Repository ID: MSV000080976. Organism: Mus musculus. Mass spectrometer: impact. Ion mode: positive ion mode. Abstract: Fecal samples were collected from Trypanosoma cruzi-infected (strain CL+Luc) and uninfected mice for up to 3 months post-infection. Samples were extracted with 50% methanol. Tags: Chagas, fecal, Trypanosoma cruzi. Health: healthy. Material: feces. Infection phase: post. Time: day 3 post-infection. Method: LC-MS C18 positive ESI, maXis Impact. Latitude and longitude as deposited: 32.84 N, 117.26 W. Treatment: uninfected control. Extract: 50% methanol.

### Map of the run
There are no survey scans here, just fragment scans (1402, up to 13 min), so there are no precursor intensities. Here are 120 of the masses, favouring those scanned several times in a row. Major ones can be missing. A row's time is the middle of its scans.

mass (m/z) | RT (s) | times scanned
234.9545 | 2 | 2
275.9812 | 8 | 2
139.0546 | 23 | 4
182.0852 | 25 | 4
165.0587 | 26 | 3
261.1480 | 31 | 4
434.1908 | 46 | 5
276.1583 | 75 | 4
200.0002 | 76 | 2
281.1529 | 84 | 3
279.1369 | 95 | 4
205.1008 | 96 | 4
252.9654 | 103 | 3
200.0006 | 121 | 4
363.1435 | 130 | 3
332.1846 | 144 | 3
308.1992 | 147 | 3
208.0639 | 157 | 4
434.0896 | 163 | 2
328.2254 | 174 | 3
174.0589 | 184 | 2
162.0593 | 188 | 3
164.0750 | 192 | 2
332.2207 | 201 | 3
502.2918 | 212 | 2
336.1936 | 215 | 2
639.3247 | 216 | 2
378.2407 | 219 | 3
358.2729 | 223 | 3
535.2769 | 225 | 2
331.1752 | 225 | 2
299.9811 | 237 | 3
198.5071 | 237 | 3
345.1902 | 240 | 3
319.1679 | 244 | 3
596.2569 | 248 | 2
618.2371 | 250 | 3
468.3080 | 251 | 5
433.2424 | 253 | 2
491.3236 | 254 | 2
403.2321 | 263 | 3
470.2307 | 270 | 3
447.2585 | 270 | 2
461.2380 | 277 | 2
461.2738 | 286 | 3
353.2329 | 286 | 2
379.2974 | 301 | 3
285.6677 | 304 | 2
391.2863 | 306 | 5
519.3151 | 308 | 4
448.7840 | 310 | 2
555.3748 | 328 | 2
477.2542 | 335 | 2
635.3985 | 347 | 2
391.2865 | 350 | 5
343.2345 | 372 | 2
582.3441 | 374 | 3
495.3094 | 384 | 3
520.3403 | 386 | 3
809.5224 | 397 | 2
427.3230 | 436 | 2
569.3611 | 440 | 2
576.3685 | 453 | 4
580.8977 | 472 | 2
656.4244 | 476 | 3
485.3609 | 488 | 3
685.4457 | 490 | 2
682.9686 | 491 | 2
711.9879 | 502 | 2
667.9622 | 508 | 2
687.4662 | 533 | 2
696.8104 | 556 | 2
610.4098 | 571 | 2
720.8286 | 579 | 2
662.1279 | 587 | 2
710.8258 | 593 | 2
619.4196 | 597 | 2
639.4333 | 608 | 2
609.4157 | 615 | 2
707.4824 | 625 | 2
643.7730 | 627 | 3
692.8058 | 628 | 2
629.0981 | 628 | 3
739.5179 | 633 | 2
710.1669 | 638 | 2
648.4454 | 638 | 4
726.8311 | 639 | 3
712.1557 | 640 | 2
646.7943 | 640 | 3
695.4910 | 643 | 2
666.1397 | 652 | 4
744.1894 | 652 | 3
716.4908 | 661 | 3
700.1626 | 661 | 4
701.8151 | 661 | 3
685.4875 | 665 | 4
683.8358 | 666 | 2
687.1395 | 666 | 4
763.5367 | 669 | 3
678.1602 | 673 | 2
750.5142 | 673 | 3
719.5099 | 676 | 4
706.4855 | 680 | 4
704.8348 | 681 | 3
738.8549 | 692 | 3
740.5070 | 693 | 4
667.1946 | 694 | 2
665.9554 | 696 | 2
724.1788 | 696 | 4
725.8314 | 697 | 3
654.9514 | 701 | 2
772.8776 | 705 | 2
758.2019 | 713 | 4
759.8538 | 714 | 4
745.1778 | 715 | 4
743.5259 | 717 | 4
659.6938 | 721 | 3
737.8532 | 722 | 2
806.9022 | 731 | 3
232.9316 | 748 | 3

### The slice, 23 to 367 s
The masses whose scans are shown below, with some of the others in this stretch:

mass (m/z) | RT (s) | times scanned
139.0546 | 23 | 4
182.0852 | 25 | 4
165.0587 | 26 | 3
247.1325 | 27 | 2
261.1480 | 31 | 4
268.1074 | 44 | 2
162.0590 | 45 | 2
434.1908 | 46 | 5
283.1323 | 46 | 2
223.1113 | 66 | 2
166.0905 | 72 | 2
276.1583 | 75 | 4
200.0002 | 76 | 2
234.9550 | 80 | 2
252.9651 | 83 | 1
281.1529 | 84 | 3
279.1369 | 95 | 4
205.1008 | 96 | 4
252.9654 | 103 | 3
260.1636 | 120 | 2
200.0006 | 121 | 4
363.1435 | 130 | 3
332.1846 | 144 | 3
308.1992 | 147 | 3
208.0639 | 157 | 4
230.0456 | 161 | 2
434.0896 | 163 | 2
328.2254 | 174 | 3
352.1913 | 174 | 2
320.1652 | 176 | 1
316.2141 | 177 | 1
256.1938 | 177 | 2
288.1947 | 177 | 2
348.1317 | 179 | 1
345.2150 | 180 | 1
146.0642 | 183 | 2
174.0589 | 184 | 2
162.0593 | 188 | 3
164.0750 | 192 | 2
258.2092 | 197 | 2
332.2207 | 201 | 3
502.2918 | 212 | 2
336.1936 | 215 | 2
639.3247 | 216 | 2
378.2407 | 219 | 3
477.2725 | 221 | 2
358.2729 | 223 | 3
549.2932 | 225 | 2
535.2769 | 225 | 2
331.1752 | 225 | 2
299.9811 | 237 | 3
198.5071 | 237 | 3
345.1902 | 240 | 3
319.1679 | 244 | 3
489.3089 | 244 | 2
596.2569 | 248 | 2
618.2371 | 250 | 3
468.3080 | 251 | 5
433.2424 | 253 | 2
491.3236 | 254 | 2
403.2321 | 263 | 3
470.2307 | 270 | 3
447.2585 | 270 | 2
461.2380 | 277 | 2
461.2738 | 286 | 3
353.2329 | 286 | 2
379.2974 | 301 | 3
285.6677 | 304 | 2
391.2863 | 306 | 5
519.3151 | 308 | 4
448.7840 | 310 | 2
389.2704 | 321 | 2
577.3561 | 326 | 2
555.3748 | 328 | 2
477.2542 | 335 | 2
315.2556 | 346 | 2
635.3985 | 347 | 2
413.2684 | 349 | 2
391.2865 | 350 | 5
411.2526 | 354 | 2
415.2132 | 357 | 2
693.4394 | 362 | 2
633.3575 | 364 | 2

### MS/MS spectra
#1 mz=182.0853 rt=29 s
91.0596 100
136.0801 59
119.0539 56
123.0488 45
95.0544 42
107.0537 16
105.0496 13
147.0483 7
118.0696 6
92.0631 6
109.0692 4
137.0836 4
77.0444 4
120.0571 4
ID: Neutral losses: CH2O2 to 136.0801, C2H5NO2 to 107.0537. Formula candidates: C6H16NO3S+ 0.82. If right, neutral C6H15NO3S, [M+H]+. If C6H16NO3S+: assigned product ions: 147.0483 C6H11O2S+, 136.0801 C5H14NOS+, 123.0488 C4H11O2S+, 119.0539 C5H11OS+, 118.0696 C5H12NS+, 107.0537 C4H11OS+, 91.0596 C4H11S+.

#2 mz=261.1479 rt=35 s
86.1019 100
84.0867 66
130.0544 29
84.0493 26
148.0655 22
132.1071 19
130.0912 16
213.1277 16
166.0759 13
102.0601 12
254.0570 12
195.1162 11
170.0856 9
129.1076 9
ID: Ion formula probably C11H21N2O5+. This scan alone may not settle the call. Some main peaks are unassigned, so the spectrum may be mixed.

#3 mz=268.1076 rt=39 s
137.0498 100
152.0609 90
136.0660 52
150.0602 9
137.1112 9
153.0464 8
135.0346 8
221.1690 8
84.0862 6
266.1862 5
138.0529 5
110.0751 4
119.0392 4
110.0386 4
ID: Ion formula probably C10H14N5O4+. This scan alone may not settle the call. Some main peaks are unassigned, so the spectrum may be mixed.

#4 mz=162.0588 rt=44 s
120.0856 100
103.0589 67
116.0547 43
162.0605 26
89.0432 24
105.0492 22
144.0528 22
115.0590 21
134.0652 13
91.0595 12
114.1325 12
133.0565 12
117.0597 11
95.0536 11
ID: Ion formula probably C6H12NO2S+. This scan alone may not settle the call.

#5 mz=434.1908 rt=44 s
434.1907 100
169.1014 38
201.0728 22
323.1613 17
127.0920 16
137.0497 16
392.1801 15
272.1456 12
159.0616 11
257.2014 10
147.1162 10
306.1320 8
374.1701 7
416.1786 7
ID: Ion C17H32N5O4S2+, likely [M+H]+ of C17H31N5O4S2; structure open. This scan alone may not settle the call. (p = 0.79).
Peak assignments: m/z 147.1162 C11H15+; m/z 169.1014 C13H13+; m/z 272.1456 C12H22N3O2S+; m/z 306.1320 C12H24N3O2S2+; m/z 323.1613 C12H27N4O2S2+; m/z 374.1701 C15H28N5O2S2+ loss of C2H4O2; m/z 392.1801 C15H30N5O3S2+ loss of C2H2O; m/z 416.1786 C17H30N5O3S2+ loss of H2O; m/z 434.1907 C17H32N5O4S2+ (precursor)

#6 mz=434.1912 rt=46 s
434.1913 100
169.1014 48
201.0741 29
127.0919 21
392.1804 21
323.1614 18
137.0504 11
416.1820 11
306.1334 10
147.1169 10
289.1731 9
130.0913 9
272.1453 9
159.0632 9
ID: Ion C17H32N5O4S2+, likely [M+H]+ of C17H31N5O4S2; structure open. This scan alone may not settle the call. (p = 0.79).
Peak assignments: m/z 147.1169 C11H15+; m/z 169.1014 C13H13+; m/z 201.0741 C13H13S+; m/z 272.1453 C12H22N3O2S+; m/z 289.1731 C12H25N4O2S+; m/z 306.1334 C12H24N3O2S2+; m/z 323.1614 C12H27N4O2S2+; m/z 392.1804 C15H30N5O3S2+ loss of C2H2O; m/z 416.1820 C17H30N5O3S2+ loss of H2O; m/z 434.1913 C17H32N5O4S2+ (precursor)

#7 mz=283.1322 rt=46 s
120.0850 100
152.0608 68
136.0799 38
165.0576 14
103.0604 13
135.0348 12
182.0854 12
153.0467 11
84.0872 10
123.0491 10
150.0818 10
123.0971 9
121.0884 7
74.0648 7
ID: Ion formula probably C13H19N2O5+. Some main peaks are unassigned, so the spectrum may be mixed.

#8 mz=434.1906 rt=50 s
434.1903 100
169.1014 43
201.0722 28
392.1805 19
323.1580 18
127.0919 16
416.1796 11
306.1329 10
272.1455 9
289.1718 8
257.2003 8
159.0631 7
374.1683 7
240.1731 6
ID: Ion C17H32N5O4S2+, likely [M+H]+ of C17H31N5O4S2; structure open. This scan alone may not settle the call. (p = 0.79).
Peak assignments: m/z 169.1014 C13H13+; m/z 240.1731 C12H22N3O2+; m/z 272.1455 C12H22N3O2S+; m/z 289.1718 C12H25N4O2S+; m/z 306.1329 C12H24N3O2S2+; m/z 374.1683 C15H28N5O2S2+ loss of C2H4O2; m/z 392.1805 C15H30N5O3S2+ loss of C2H2O; m/z 416.1796 C17H30N5O3S2+ loss of H2O; m/z 434.1903 C17H32N5O4S2+ (precursor)

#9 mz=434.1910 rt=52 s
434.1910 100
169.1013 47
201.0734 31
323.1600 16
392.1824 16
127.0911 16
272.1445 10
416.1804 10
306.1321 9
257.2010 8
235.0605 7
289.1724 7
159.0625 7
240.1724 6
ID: Ion C17H32N5O4S2+, likely [M+H]+ of C17H31N5O4S2; structure open. This scan alone may not settle the call. (p = 0.81).
Peak assignments: m/z 169.1013 C13H13+; m/z 201.0734 C13H13S+; m/z 240.1724 C12H22N3O2+; m/z 272.1445 C12H22N3O2S+; m/z 289.1724 C12H25N4O2S+; m/z 306.1321 C12H24N3O2S2+; m/z 323.1600 C12H27N4O2S2+; m/z 392.1824 C15H30N5O3S2+ loss of C2H2O; m/z 416.1804 C17H30N5O3S2+ loss of H2O; m/z 434.1910 C17H32N5O4S2+ (precursor)

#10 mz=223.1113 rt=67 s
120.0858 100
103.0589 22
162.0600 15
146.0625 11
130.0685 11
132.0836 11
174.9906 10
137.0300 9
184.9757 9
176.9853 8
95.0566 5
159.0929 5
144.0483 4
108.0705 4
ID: Formula candidates: C8H19N2O3S+ 0.09.

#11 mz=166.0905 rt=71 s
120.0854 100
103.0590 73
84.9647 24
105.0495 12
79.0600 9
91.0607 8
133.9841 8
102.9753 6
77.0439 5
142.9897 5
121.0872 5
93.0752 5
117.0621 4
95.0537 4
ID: Neutral losses: CH2O2 to 120.0854. Formula candidates: C6H16NO2S+ 0.40.

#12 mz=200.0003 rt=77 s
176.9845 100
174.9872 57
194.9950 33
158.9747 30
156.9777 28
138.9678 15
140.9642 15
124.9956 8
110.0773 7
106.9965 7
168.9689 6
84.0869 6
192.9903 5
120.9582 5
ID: Reads as inorganic or metal-containing ion. (p = 0.80)

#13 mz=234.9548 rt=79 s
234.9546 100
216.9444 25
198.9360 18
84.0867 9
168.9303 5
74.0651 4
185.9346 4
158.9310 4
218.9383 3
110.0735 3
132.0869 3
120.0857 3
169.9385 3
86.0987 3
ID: Reads as inorganic or metal-containing ion. (p = 0.80)

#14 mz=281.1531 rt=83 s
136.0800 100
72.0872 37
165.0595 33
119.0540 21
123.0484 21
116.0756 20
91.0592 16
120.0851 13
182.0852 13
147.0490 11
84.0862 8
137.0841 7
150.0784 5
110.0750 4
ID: Ion C14H21N2O4+, likely [M+H]+ of C14H20N2O4; structure open. Some main peaks are unassigned, so the spectrum may be mixed.

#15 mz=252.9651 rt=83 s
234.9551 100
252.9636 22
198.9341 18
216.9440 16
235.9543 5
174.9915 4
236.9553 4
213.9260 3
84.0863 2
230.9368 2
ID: Reads as inorganic or metal-containing ion. (p = 0.80)

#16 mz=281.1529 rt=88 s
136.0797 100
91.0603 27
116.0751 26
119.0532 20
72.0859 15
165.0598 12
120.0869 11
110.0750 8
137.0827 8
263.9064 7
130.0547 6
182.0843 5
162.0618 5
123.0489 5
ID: Ion C14H21N2O4+, likely [M+H]+ of C14H20N2O4; structure open. Some main peaks are unassigned, so the spectrum may be mixed.

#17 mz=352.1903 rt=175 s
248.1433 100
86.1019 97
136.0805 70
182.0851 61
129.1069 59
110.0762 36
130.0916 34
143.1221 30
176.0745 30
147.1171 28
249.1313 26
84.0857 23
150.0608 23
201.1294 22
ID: Ion formula C17H26N3O5+; adduct and structure open. This scan alone may not settle the call. Some main peaks are unassigned, so the spectrum may be mixed.

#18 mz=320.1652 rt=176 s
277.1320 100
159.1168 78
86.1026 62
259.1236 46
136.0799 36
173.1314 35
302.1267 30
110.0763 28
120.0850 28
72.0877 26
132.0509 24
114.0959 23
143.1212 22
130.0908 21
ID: Ion formula C13H26N3O4S+; adduct and structure open. This scan alone may not settle the call.

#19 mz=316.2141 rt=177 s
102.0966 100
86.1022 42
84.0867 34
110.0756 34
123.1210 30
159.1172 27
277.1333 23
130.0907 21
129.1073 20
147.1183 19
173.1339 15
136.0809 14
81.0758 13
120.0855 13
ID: Ion formula C16H30NO5+; adduct and structure open. This scan alone may not settle the call. Some main peaks are unassigned, so the spectrum may be mixed.

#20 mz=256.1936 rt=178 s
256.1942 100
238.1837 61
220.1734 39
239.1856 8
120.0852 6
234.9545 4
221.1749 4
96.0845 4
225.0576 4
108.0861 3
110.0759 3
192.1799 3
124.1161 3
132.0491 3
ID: Ion C14H26NO3+, likely [M+H]+ of C14H25NO3; structure open. This scan alone may not settle the call. (p = 0.84).
Peak assignments: m/z 238.1837 C14H24NO2+ loss of H2O; m/z 256.1942 C14H26NO3+ (precursor)

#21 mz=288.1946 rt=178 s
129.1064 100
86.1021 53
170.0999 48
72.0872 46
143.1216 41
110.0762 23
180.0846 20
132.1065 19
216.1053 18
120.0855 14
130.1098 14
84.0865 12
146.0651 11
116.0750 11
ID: Ion C13H26N3O4+, likely [M+H]+ of C13H25N3O4; structure open. Some main peaks are unassigned, so the spectrum may be mixed.

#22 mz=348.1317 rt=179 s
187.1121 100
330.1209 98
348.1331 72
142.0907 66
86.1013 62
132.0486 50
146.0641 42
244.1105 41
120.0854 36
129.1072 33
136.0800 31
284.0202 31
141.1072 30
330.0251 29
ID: Neutral losses: H2O to 330.1209.

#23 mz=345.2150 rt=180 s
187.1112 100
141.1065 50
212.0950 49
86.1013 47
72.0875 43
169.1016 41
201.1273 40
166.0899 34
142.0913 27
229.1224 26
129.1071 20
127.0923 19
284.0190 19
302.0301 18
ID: Ion C15H29N4O5+, likely [M+H]+ of C15H28N4O5; structure open. Some main peaks are unassigned, so the spectrum may be mixed.

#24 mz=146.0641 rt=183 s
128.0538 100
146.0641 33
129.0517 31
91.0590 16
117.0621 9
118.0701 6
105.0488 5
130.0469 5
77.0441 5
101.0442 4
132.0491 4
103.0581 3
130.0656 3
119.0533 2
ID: Ion C6H12NOS+, likely [M+H]+ of C6H11NOS; structure open. This scan alone may not settle the call. (p = 0.80).
Peak assignments: m/z 91.0590 C4H11S+ loss of C2HNO; m/z 118.0701 C5H12NS+ loss of CO; m/z 128.0538 C6H10NS+ loss of H2O; m/z 146.0641 C6H12NOS+ (precursor)

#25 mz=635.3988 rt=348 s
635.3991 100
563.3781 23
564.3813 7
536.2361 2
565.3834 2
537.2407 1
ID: Ion C30H60NaO12+, likely [M+Na]+ of C30H60O12; structure open. This ion alone may not settle the call. (p = 0.77)

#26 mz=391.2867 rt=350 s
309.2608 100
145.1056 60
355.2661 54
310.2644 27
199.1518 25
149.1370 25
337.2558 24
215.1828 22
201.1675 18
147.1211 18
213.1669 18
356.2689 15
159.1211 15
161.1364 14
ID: Ion formula C24H39O4+; adduct and structure open. This scan alone may not settle the call.

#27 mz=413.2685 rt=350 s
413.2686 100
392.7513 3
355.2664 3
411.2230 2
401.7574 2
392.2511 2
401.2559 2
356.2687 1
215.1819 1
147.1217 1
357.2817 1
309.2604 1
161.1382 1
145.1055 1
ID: Ion formula C24H38NaO4+; adduct and structure open.

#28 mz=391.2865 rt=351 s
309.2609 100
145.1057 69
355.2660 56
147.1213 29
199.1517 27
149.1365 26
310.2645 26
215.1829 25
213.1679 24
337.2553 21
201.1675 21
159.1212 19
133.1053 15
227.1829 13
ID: Ion formula C24H39O4+; adduct and structure open. This scan alone may not settle the call. Some main peaks are unassigned, so the spectrum may be mixed.

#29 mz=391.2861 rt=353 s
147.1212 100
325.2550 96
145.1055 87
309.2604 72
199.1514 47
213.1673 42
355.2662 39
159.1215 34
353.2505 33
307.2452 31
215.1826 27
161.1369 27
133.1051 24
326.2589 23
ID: Ion formula C24H39O4+; adduct and structure open. This scan alone may not settle the call. Some main peaks are unassigned, so the spectrum may be mixed.

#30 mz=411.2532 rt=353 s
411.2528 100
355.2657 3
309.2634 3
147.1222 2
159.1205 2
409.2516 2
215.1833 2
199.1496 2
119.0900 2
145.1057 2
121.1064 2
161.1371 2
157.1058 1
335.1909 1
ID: [M+Na]+ of C24H36O4; a weak lead is 3,12-Diketocholanic acid, CC(CCC(=O)O)C1CCC2C3CCC4CC(=O)CCC4(C)C3CC(=O)C12C or something close to it.

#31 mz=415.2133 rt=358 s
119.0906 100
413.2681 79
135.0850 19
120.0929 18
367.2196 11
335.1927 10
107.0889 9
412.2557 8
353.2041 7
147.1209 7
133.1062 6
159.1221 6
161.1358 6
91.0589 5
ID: Ion formula probably C24H31O6+.

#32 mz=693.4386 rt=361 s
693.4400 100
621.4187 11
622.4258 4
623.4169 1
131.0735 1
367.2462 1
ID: [M+Na]+ of C33H66O13; probably CCCCCCCCCCOCCOCCOCCOCCOCCOCCOCCOCCOCCOCCOCCC(=O)O or a near isomer. (p = 0.71).
Peak assignments: m/z 621.4187 C30H62NaO11+ loss of C3H4O2; m/z 693.4400 C33H66NaO13+ (precursor)

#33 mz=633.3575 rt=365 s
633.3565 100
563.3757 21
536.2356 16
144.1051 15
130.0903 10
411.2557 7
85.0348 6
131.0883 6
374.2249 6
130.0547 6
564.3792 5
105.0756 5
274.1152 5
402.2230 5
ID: No annotation.

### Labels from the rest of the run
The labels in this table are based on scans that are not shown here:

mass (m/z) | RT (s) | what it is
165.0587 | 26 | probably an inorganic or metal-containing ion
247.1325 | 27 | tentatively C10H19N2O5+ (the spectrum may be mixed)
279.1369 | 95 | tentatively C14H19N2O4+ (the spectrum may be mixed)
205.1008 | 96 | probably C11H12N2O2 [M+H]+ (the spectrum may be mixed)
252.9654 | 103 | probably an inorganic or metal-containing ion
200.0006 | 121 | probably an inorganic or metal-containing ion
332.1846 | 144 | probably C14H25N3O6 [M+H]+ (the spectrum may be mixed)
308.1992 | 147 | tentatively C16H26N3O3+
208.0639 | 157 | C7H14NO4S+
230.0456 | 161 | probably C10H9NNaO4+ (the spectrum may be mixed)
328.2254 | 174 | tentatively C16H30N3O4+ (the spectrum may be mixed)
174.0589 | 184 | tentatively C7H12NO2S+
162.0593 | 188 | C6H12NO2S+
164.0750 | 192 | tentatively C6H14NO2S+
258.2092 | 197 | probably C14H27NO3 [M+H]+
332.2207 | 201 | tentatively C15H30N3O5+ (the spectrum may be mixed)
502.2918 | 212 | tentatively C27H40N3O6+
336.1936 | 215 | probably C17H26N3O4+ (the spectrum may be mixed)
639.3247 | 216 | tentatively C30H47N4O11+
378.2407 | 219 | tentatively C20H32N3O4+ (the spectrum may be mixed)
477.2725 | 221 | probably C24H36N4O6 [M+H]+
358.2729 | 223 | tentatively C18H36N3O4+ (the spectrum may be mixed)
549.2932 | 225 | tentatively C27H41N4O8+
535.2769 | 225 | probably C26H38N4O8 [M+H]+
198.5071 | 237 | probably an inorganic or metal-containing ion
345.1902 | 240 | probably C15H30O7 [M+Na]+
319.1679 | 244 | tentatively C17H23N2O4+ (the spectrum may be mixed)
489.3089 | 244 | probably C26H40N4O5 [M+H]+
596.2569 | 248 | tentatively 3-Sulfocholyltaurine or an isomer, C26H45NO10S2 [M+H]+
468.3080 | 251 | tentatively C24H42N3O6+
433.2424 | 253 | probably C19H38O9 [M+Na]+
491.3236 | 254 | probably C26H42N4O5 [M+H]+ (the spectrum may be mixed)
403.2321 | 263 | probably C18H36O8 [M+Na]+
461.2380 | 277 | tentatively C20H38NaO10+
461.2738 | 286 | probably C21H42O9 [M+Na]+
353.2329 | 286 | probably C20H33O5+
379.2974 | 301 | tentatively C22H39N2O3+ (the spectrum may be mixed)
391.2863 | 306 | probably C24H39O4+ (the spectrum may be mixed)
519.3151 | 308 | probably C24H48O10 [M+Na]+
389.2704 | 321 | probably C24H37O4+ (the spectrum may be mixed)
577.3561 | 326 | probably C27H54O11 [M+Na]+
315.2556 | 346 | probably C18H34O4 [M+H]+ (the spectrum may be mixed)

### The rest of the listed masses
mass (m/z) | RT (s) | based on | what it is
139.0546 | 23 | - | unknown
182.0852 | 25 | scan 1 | unknown
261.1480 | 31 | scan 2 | tentatively C11H21N2O5+ (the spectrum may be mixed)
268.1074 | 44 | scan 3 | tentatively C10H14N5O4+ (the spectrum may be mixed)
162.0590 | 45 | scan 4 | tentatively C6H12NO2S+
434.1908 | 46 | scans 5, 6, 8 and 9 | probably C17H31N5O4S2 [M+H]+
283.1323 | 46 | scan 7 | tentatively C13H19N2O5+ (the spectrum may be mixed)
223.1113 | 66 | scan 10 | unknown
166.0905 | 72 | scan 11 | unknown
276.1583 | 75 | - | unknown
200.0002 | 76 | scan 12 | probably an inorganic or metal-containing ion
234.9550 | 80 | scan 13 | probably an inorganic or metal-containing ion
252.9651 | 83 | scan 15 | probably an inorganic or metal-containing ion
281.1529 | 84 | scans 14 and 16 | probably C14H20N2O4 [M+H]+ (the spectrum may be mixed)
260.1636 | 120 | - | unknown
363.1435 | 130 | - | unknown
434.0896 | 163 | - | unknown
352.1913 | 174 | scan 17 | probably C17H26N3O5+ (the spectrum may be mixed)
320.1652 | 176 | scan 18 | probably C13H26N3O4S+
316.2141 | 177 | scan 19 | probably C16H30NO5+ (the spectrum may be mixed)
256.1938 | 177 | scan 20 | probably C14H25NO3 [M+H]+
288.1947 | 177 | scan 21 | probably C13H25N3O4 [M+H]+ (the spectrum may be mixed)
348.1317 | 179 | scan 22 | unknown
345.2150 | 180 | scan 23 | probably C15H28N4O5 [M+H]+ (the spectrum may be mixed)
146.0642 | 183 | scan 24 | probably C6H11NOS [M+H]+
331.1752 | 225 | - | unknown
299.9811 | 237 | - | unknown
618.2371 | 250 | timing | probably [M+Na]+ of the molecule that gives 596.2569 (tentatively 3-Sulfocholyltaurine or an isomer)
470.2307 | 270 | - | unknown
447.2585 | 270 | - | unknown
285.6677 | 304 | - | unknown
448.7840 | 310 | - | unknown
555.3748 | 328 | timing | probably [M+H]+ of the molecule that gives 577.3561 (C27H54O11)
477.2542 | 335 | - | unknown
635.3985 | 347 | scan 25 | probably C30H60O12 [M+Na]+
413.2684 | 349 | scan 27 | probably C24H38NaO4+
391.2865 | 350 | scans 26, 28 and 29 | probably C24H39O4+
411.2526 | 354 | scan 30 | tentatively 3,12-Diketocholanic acid or an isomer, C24H36O4 [M+Na]+
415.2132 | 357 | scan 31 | tentatively C24H31O6+
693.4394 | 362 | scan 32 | likely CCCCCCCCCCOCCOCCOCCOCCOCCOCCOCCOCCOCCOCCOCCC(=O)O or an isomer, C33H66O13 [M+Na]+, usually a lab contaminant
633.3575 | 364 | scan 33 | unknown

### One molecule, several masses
- At 248 s, 2 masses probably come from one molecule, tentatively 3-Sulfocholyltaurine or an isomer (C26H45NO10S2): 596.2569 [M+H]+ and 618.2371 [M+Na]+.
- At 326 s, 2 masses probably come from one molecule, C27H54O11: 577.3561 [M+Na]+ and 555.3748 [M+H]+.